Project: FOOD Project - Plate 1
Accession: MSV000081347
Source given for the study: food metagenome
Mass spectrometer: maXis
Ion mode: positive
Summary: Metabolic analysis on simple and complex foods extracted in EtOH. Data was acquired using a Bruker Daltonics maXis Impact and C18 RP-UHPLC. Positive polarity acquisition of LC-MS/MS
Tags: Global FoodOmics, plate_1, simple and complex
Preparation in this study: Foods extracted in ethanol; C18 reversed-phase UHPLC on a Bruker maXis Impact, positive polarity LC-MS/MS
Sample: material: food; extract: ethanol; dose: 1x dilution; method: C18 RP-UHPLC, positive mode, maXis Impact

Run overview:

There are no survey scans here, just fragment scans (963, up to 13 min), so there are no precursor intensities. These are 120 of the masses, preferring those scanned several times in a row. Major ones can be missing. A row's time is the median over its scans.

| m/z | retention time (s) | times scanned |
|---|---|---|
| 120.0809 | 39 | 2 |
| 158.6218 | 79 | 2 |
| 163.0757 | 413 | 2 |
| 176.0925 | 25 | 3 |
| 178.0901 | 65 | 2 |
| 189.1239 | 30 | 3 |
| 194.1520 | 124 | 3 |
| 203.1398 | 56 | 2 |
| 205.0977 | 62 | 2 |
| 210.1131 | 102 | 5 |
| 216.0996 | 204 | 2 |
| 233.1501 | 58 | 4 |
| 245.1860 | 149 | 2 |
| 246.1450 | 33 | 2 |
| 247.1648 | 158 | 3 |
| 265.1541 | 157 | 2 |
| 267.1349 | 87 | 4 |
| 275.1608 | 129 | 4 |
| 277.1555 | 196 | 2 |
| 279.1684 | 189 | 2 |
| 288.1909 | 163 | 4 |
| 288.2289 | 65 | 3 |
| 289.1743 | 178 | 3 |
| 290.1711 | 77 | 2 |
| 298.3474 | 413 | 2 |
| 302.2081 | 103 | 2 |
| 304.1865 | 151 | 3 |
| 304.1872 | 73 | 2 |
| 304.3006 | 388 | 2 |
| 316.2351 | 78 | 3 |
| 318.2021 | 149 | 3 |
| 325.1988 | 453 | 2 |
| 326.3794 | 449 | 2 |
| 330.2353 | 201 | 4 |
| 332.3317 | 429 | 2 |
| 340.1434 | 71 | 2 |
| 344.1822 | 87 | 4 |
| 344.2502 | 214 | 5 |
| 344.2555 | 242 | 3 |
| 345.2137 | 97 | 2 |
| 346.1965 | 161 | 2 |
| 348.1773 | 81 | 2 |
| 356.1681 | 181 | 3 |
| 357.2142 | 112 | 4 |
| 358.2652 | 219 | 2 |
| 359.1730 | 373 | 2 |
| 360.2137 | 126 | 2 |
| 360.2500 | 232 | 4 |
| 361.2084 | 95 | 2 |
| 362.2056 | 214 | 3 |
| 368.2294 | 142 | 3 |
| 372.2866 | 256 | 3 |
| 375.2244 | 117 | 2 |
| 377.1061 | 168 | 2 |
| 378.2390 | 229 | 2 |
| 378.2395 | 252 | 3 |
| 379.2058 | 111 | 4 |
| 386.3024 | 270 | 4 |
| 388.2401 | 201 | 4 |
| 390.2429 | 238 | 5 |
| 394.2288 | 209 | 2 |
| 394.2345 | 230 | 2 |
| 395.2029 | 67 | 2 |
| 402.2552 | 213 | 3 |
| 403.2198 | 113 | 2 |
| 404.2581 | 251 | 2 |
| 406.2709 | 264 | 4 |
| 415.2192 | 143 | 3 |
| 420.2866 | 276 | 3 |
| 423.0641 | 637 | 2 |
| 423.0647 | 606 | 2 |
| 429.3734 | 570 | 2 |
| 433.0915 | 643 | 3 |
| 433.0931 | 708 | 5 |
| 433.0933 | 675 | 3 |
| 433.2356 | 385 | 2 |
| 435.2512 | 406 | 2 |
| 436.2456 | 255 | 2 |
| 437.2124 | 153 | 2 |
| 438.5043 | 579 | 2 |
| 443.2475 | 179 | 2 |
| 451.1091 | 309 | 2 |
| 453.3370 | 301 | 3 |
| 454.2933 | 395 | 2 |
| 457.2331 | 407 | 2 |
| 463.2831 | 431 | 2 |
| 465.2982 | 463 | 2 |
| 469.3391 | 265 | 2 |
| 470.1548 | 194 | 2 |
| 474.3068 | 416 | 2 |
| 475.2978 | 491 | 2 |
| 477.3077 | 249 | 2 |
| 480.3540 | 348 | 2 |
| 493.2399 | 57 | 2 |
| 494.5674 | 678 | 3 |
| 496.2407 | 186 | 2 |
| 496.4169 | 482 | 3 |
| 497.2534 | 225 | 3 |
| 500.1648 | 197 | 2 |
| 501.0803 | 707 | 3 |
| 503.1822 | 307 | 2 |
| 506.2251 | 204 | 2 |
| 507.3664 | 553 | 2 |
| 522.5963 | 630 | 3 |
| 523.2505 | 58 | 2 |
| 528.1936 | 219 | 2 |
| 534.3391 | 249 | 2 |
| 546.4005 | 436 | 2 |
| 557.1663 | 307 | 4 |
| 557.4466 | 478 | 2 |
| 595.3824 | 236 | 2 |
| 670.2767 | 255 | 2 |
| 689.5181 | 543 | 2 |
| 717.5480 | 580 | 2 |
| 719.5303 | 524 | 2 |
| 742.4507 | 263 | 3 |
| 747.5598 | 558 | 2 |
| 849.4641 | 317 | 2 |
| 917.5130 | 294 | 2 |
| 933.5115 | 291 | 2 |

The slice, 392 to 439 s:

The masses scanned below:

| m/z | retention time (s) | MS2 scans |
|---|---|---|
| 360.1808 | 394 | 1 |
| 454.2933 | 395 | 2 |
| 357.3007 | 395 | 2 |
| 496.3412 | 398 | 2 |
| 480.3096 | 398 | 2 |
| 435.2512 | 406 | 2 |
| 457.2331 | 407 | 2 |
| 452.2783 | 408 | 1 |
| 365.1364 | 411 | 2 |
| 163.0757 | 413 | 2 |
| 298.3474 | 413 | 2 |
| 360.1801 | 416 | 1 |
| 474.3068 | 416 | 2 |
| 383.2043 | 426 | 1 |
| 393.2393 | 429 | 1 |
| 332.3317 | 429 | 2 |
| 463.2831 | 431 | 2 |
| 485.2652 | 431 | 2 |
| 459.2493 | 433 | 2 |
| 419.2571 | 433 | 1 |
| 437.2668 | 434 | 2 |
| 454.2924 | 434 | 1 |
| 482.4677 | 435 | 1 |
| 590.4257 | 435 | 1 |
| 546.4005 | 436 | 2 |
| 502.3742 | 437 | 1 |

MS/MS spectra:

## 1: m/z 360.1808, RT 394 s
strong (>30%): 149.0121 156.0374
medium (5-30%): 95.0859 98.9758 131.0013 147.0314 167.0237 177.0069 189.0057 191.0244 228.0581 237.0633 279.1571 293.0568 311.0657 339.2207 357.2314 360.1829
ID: Best ion formula, uncertain: C20H26NO5+. This spectrum alone may not be enough to confirm it. Much of the strong signal is not assigned to this ion.

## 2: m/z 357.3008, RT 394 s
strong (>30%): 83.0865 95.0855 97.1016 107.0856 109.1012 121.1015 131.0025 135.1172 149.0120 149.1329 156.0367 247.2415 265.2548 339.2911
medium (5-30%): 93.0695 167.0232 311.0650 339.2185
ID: C21H41O4+; most likely C21H40O4 as [M+H]+. No structure assigned. (p = 0.98). Likely class: Glycerolipids.
Peaks:
- 83.0865 C6H11+
- 93.0695 C7H9+
- 95.0855 C7H11+
- 97.1016 C7H13+
- 107.0856 C8H11+
- 109.1012 C8H13+
- 121.1015 C9H13+
- 135.1172 C10H15+
- 149.1329 C11H17+
- 247.2415 C18H31+
- 339.2911 C21H39O3+ (loss of H2O)

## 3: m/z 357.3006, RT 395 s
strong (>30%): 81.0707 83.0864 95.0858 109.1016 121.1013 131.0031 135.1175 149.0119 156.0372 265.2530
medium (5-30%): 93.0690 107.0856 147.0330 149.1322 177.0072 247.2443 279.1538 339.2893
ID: The ion is C21H41O4+.

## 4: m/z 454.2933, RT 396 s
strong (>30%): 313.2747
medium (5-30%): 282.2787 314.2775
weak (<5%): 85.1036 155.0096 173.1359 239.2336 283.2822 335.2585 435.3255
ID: Lipid: LPE 16:0 (C21H44NO7P, [M+H]+).
Peaks:
- 282.2787 C18H36NO+
- 313.2747 C19H37O3+

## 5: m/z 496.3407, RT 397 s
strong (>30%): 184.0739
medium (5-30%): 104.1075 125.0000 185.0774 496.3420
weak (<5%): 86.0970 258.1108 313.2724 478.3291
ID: Lipid: LPC 16:0 (C24H50NO7P, [M+H]+).
Peaks:
- 86.0970 C5H12N+
- 104.1075 C5H14NO+
- 125.0000 C2H6O4P+
- 184.0739 C5H15NO4P+
- 496.3420 C24H51NO7P+ (precursor)

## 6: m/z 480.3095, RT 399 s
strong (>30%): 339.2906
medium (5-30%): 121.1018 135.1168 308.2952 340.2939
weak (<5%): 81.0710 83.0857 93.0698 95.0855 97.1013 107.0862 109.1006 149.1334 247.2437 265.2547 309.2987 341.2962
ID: [M+H]+ of LPE 18:1, C23H46NO7P (rule-based lipid annotation).
Peaks:
- 83.0857 C6H11+
- 97.1013 C7H13+
- 121.1018 C9H13+
- 135.1168 C10H15+
- 149.1334 C11H17+
- 308.2952 C20H38NO+
- 339.2906 C21H39O3+

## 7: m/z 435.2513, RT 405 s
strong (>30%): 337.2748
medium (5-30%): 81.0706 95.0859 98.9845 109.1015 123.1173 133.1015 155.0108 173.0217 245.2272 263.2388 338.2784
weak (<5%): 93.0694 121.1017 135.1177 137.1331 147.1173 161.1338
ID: A weak lead: LPA 18:2, C21H39O7P, [M+H]+. (p = 0.58).
Peaks:
- 81.0706 C6H9+
- 95.0859 C7H11+
- 98.9845 H4O4P+
- 109.1015 C8H13+
- 121.1017 C9H13+
- 123.1173 C9H15+
- 133.1015 C10H13+
- 135.1177 C10H15+
- 155.0108 C3H8O5P+
- 161.1338 C12H17+
- 173.0217 C3H10O6P+
- 245.2272 C18H29+
- 337.2748 C21H37O3+ (loss of H3PO4)

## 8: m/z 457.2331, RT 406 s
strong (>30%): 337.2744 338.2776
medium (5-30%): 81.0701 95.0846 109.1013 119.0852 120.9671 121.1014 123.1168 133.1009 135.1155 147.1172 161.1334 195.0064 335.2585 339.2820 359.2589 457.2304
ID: Comes out with scan 7, and together they fit one molecule, C21H39O7P, as [M+H]+ there and [M+Na]+ here. So this ion is probably C21H39NaO7P+.

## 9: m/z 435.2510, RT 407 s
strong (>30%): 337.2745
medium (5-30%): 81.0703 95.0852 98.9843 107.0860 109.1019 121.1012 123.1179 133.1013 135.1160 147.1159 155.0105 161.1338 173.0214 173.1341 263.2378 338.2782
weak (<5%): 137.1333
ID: A weak lead: LPA 18:2, C21H39O7P, [M+H]+. (p = 0.57).
Peaks:
- 81.0703 C6H9+
- 95.0852 C7H11+
- 98.9843 H4O4P+
- 107.0860 C8H11+
- 109.1019 C8H13+
- 121.1012 C9H13+
- 123.1179 C9H15+
- 133.1013 C10H13+
- 137.1333 C10H17+
- 155.0105 C3H8O5P+
- 161.1338 C12H17+
- 173.0214 C3H10O6P+
- 263.2378 C18H31O+
- 337.2745 C21H37O3+ (loss of H3PO4)

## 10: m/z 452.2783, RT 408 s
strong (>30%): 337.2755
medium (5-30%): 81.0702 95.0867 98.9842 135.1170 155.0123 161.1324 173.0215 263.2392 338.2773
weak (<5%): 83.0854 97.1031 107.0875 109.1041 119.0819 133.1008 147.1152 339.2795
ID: Appears at about the same time as scan 7, and the two masses fit one molecule, C21H39O7P, as [M+H]+ there and [M+NH4]+ here. The ion is then C21H43NO7P+.
Peaks:
- 81.0702 C6H9+
- 83.0854 C6H11+
- 95.0867 C7H11+
- 98.9842 H4O4P+
- 133.1008 C10H13+
- 135.1170 C10H15+
- 161.1324 C12H17+
- 173.0215 C3H10O6P+

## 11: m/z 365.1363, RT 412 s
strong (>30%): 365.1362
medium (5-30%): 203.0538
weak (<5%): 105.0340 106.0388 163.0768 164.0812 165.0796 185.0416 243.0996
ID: The ion is C20H22NaO5+. This ion alone may not settle the call.

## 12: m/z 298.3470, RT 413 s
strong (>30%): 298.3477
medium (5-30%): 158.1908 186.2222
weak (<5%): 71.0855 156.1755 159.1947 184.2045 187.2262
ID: The ion is C20H44N+. (p = 1.00). Likely class: Organonitrogen compounds.
Peaks:
- 156.1755 C10H22N+
- 158.1908 C10H24N+
- 186.2222 C12H28N+
- 298.3477 C20H44N+ (precursor)

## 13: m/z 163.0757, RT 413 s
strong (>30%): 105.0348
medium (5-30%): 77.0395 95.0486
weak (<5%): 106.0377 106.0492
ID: The ion is C10H11O2+. A better scan would help confirm this.

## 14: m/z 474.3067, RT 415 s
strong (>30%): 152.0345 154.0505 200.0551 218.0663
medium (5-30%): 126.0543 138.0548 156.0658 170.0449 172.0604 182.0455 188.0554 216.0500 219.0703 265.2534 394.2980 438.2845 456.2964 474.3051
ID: The ion is C24H44NO8+. (p = 0.96).
Peaks:
- 126.0543 C6H8NO2+
- 138.0548 C7H8NO2+
- 152.0345 C7H6NO3+
- 154.0505 C7H8NO3+
- 156.0658 C7H10NO3+
- 170.0449 C7H8NO4+
- 172.0604 C7H10NO4+
- 182.0455 C8H8NO4+
- 188.0554 C7H10NO5+
- 200.0551 C8H10NO5+
- 216.0500 C8H10NO6+
- 218.0663 C8H12NO6+
- 265.2534 C18H33O+
- 394.2980 C23H40NO4+ (loss of CH4O4)
- 438.2845 C24H40NO6+ (loss of 2 H2O)
- 456.2964 C24H42NO7+ (loss of H2O)
- 474.3051 C24H44NO8+ (precursor)

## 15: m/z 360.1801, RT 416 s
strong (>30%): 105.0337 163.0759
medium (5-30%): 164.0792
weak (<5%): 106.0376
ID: [M+NH4]+ of C20H22O5; best candidate, uncertain: Di(propylene glycol) dibenzoate, CC(COCC(C)OC(=O)c1ccccc1)OC(=O)c1ccccc1. (p = 0.63).
Peaks:
- 105.0337 C7H5O+
- 163.0759 C10H11O2+
Structure candidates for C20H22O5 [M+NH4]+, most likely first:
- Di(propylene glycol) dibenzoate, CC(COCC(C)OC(=O)c1ccccc1)OC(=O)c1ccccc1 0.63
- 2-(2-benzoyloxypropoxy)propyl benzoate, CC(COC(=O)c1ccccc1)OCC(C)OC(=O)c1ccccc1 0.14
- 2-(1-benzoyloxypropan-2-yloxy)propyl benzoate, CC(COC(=O)c1ccccc1)OC(C)COC(=O)c1ccccc1 0.06
- 3-(3-benzoyloxypropoxy)propyl benzoate, O=C(OCCCOCCCOC(=O)c1ccccc1)c1ccccc1 0.04
- not listed 0.13

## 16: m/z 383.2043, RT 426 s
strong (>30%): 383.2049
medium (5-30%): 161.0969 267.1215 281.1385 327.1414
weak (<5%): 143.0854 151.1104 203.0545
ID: [M+Na]+ of C18H32O7, probably Tributyl citrate, CCCCOC(=O)CC(O)(CC(=O)OCCCC)C(=O)OCCCC. (p = 0.75). Likely class: Carboxylic acids and derivatives.
Peaks:
- 143.0854 C11H11+
- 151.1104 C8H16NaO+
- 161.0969 C11H13O+
- 203.0545 C8H11O6+
- 267.1215 C12H20NaO5+
- 281.1385 C15H21O5+
- 327.1414 C14H24NaO7+ (loss of C4H8)
- 383.2049 C18H32NaO7+ (precursor)
Structure candidates for C18H32O7 [M+Na]+, most likely first:
- Tributyl citrate, CCCCOC(=O)CC(O)(CC(=O)OCCCC)C(=O)OCCCC 0.75
- tris(2-methylpropyl) 2-hydroxypropane-1,2,3-tricarboxylate, CC(C)COC(=O)CC(O)(CC(=O)OCC(C)C)C(=O)OCC(C)C 0.11
- not listed 0.14

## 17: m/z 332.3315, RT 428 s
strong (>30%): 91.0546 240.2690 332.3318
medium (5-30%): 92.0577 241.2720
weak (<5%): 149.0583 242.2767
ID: Benzyl-dimethyl-tetradecylammonium, CCCCCCCCCCCCCC[N+](C)(C)Cc1ccccc1 or a close isomer (C23H42N, [M]+). (p = 0.97). Likely class: Benzene and substituted derivatives.
Peaks:
- 91.0546 C7H7+
- 240.2690 C16H34N+ (loss of C7H8)
- 332.3318 C23H42N+ (precursor)

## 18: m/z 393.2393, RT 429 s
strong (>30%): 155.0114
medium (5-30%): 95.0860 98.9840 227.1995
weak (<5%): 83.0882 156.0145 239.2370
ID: The ion is C19H38O6P+. (p = 0.99). Likely class: Glycerophospholipids.
Peaks:
- 95.0860 C7H11+
- 98.9840 H4O4P+
- 155.0114 C3H8O5P+
- 239.2370 C16H31O+

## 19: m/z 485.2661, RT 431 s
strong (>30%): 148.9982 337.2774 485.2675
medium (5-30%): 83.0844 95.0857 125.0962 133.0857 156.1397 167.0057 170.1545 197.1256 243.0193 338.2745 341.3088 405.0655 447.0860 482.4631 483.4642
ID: C23H43NaO7P+; most likely C23H43O7P as [M+Na]+. No structure assigned. (p = 0.78). Likely class: Glycerophospholipids. A better scan would help confirm this.
Peaks:
- 95.0857 C7H11+
- 125.0962 C8H13O+
- 133.0857 C6H13O3+
- 148.9982 C2H7NaO4P+
- 485.2675 C23H43NaO7P+ (precursor)
Structure candidates for C23H43O7P [M+Na]+, most likely first:
- CCCCCC=CCC=CCCCCCCCC(=O)OCC(O)COP(=O)(O)OCC 0.40
- CCCCCC=CCC=CCCCCCCCC(=O)OC(CO)COP(=O)(O)OCC (in silico) 0.03
- not listed 0.57

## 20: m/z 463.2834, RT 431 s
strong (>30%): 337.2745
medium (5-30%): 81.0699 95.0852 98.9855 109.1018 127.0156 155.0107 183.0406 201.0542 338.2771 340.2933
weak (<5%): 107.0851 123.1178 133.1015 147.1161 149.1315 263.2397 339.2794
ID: Appears at about the same time as scan 19, and together they fit one molecule, C23H43O7P, as [M+Na]+ there and [M+H]+ here. Tentatively CCCCCC=CCC=CCCCCCCCC(=O)OCC(O)COP(=O)(O)OCC or a related isomer (C23H43O7P, [M+H]+). (p = 0.52).
Peaks:
- 81.0699 C6H9+
- 95.0852 C7H11+
- 107.0851 C8H11+
- 109.1018 C8H13+
- 123.1178 C9H15+
- 127.0156 C2H8O4P+
- 133.1015 C10H13+
- 155.0107 C3H8O5P+
- 201.0542 C12H9O3+
- 337.2745 C21H37O3+
Structure candidates for C23H43O7P [M+H]+, most likely first:
- CCCCCC=CCC=CCCCCCCCC(=O)OCC(O)COP(=O)(O)OCC 0.41
- CCCCCC=CCC=CCCCCCCCC(=O)OC(CO)COP(=O)(O)OCC (in silico) 0.05
- not listed 0.54

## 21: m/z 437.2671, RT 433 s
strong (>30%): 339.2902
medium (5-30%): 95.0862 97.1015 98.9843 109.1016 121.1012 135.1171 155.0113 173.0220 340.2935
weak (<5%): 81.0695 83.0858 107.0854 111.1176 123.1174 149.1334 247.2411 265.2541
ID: Tentative: LPA 18:1 (C21H41O7P, [M+H]+). (lysophosphatidic acid).
Peaks:
- 81.0695 C6H9+
- 83.0858 C6H11+
- 95.0862 C7H11+
- 97.1015 C7H13+
- 98.9843 H4O4P+
- 107.0854 C8H11+
- 109.1016 C8H13+
- 111.1176 C8H15+
- 121.1012 C9H13+
- 123.1174 C9H15+
- 135.1171 C10H15+
- 149.1334 C11H17+
- 155.0113 C3H8O5P+
- 173.0220 C3H10O6P+
- 265.2541 C18H33O+
- 339.2902 C21H39O3+ (loss of H3PO4)

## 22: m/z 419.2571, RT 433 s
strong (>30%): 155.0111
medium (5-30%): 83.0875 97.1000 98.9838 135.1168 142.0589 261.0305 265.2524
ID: Best ion formula, uncertain: C21H40O6P+. (p = 0.76). Likely class: Glycerophospholipids.
Peaks:
- 98.9838 H4O4P+
- 135.1168 C10H15+
- 155.0111 C3H8O5P+
- 265.2524 C18H33O+

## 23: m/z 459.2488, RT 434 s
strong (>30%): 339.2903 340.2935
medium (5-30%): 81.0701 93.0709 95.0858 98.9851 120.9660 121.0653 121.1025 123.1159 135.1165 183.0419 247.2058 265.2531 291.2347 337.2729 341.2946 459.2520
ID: Appears at about the same time as scan 21, and together they fit one molecule, C21H41O7P, as [M+H]+ there and [M+Na]+ here. So this ion is probably C21H41NaO7P+.

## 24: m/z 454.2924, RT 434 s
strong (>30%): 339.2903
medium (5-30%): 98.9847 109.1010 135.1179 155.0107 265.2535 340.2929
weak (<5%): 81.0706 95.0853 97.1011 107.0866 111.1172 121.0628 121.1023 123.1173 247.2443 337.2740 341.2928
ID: Appears at about the same time as scan 21, and the two masses fit one molecule, C21H41O7P, as [M+H]+ there and [M+NH4]+ here. That would make the ion C21H45NO7P+.

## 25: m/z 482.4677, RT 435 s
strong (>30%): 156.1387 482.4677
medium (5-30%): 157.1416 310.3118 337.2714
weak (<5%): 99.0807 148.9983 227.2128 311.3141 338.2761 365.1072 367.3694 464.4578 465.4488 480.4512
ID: Best ion formula, uncertain: C29H60N3O2+. (p = 0.52).
Peaks:
- 156.1387 C9H18NO+
- 310.3118 C20H40NO+
- 464.4578 C29H58N3O+ (loss of H2O)
- 482.4677 C29H60N3O2+ (precursor)

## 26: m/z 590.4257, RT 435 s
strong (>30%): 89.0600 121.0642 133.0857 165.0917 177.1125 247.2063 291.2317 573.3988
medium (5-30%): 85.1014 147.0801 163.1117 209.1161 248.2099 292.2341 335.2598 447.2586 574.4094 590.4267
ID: Tentatively CCCCCCCCCc1ccc(OCCOCCOCCOCCOCCOCCOCCOCCO)cc1 or a related isomer (C31H56O9, [M+NH4]+). (p = 0.52). Likely class: Phenol ethers.
Peaks:
- 85.1014 C6H13+
- 121.0642 C8H9O+
- 147.0801 C10H11O+
- 163.1117 C11H15O+
- 165.0917 C10H13O2+
- 247.2063 C17H27O+
- 291.2317 C19H31O2+
- 447.2586 C22H39O9+
- 573.3988 C31H57O9+ (loss of NH3)
- 590.4267 C31H60NO9+ (precursor)
Structure candidates for C31H56O9 [M+NH4]+, most likely first:
- CCCCCCCCCc1ccc(OCCOCCOCCOCCOCCOCCOCCOCCO)cc1 0.30
- CCCCCCC(C)(C)c1ccc(OCCOCCOCCOCCOCCOCCOCCOCCO)cc1 0.20
- not listed 0.50

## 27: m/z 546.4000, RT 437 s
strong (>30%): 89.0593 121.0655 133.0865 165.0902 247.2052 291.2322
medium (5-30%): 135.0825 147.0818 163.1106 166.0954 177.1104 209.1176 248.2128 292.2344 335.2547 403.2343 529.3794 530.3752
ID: Tentatively CCCCCCCCCc1ccc(OCCOCCOCCOCCOCCOCCOCCO)cc1 or a related isomer (C29H52O8, [M+NH4]+). (p = 0.52). Likely class: Benzene and substituted derivatives.
Peaks:
- 121.0655 C8H9O+
- 209.1176 C12H17O3+
- 247.2052 C17H27O+
- 291.2322 C19H31O2+
- 403.2343 C20H35O8+
Structure candidates for C29H52O8 [M+NH4]+, most likely first:
- CCCCCCCCCc1ccc(OCCOCCOCCOCCOCCOCCOCCO)cc1 0.22
- CCCCCCC(C)(C)c1ccc(OCCOCCOCCOCCOCCOCCOCCO)cc1 0.18
- not listed 0.60

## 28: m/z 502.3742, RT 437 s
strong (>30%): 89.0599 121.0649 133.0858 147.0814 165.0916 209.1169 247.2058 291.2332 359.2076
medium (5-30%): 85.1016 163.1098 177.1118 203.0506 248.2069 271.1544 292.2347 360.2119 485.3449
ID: Tentatively CCCCCCCCCc1ccc(OCCOCCOCCOCCOCCOCCO)cc1 or a related isomer (C27H48O7, [M+NH4]+). (p = 0.51). Likely class: Benzene and substituted derivatives.
Peaks:
- 85.1016 C6H13+
- 121.0649 C8H9O+
- 147.0814 C10H11O+
- 165.0916 C10H13O2+
- 209.1169 C12H17O3+
- 247.2058 C17H27O+
- 271.1544 C14H23O5+
- 359.2076 C18H31O7+
Structure candidates for C27H48O7 [M+NH4]+, most likely first:
- CCCCCCCCCc1ccc(OCCOCCOCCOCCOCCOCCO)cc1 0.37
- CCCCCCC(C)(C)c1ccc(OCCOCCOCCOCCOCCOCCO)cc1 0.29
- CCC(C)CCC(CC)c1ccc(OCCOCCOCCOCCOCCOCCO)cc1 0.04
- not listed 0.30

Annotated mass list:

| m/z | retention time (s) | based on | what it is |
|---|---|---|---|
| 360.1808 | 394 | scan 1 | tentatively C20H26NO5+ (the spectrum may be mixed) |
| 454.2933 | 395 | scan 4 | LPE 16:0, C21H44NO7P [M+H]+ |
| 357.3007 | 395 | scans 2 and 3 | probably C21H40O4 [M+H]+ |
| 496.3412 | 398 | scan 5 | LPC 16:0, C24H50NO7P [M+H]+ |
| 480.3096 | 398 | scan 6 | LPE 18:1, C23H46NO7P [M+H]+ |
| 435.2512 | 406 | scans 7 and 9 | tentatively LPA 18:2, C21H39O7P [M+H]+ |
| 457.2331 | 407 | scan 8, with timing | probably [M+Na]+ of the molecule that gives 435.2512 (tentatively LPA 18:2) |
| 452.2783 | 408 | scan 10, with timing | probably [M+NH4]+ of the molecule that gives 435.2512 (tentatively LPA 18:2) |
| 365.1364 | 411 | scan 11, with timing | probably [M+Na]+ of the molecule that gives 360.1801 (tentatively Di(propylene glycol) dibenzoate), usually a lab contaminant |
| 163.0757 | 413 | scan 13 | probably C10H11O2+ |
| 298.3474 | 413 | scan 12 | C20H44N+ |
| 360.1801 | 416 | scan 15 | tentatively Di(propylene glycol) dibenzoate, C20H22O5 [M+NH4]+, usually a lab contaminant |
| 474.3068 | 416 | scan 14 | C24H44NO8+ |
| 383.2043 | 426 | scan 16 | likely Tributyl citrate, C18H32O7 [M+Na]+, usually a lab contaminant |
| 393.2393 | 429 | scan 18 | C19H38O6P+ |
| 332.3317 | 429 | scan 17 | Benzyl-dimethyl-tetradecylammonium or an isomer, C23H42N [M]+, usually a lab contaminant |
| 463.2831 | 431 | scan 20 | tentatively CCCCCC=CCC=CCCCCCCCC(=O)OCC(O)COP(=O)(O)OCC or an isomer, C23H43O7P [M+H]+ |
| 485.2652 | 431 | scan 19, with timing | probably [M+Na]+ of the molecule that gives 463.2831 (tentatively CCCCCC=CCC=CCCCCCCCC(=O)OCC(O)COP(=O)(O)OCC or an isomer) |
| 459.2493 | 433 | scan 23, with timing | probably [M+Na]+ of the molecule that gives 437.2668 (tentatively LPA 18:1 or an isomer) |
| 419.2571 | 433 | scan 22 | tentatively C21H40O6P+ |
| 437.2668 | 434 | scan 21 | tentatively LPA 18:1 or an isomer, C21H41O7P [M+H]+ |
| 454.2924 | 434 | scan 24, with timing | probably [M+NH4]+ of the molecule that gives 437.2668 (tentatively LPA 18:1 or an isomer) |
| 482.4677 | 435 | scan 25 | tentatively C29H60N3O2+ |
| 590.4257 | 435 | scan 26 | tentatively CCCCCCCCCc1ccc(OCCOCCOCCOCCOCCOCCOCCOCCO)cc1 or an isomer, C31H56O9 [M+NH4]+, usually a lab contaminant |
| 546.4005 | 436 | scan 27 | tentatively CCCCCCCCCc1ccc(OCCOCCOCCOCCOCCOCCOCCO)cc1 or an isomer, C29H52O8 [M+NH4]+, usually a lab contaminant |
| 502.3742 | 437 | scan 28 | tentatively CCCCCCCCCc1ccc(OCCOCCOCCOCCOCCOCCO)cc1 or an isomer, C27H48O7 [M+NH4]+, usually a lab contaminant |

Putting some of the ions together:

- At 406 s, 3 masses probably come from one molecule, tentatively LPA 18:2 (C21H39O7P): 435.2512 [M+H]+, 457.2331 [M+Na]+ and 452.2783 [M+NH4]+.
- At 416 s, 2 masses probably come from one molecule, tentatively Di(propylene glycol) dibenzoate (C20H22O5), usually a lab contaminant: 360.1801 [M+NH4]+ and 365.1364 [M+Na]+.
- At 431 s, 2 masses probably come from one molecule, tentatively CCCCCC=CCC=CCCCCCCCC(=O)OCC(O)COP(=O)(O)OCC or an isomer (C23H43O7P): 463.2831 [M+H]+ and 485.2652 [M+Na]+.
- At 434 s, 3 masses probably come from one molecule, tentatively LPA 18:1 or an isomer (C21H41O7P): 437.2668 [M+H]+, 459.2493 [M+Na]+ and 454.2924 [M+NH4]+.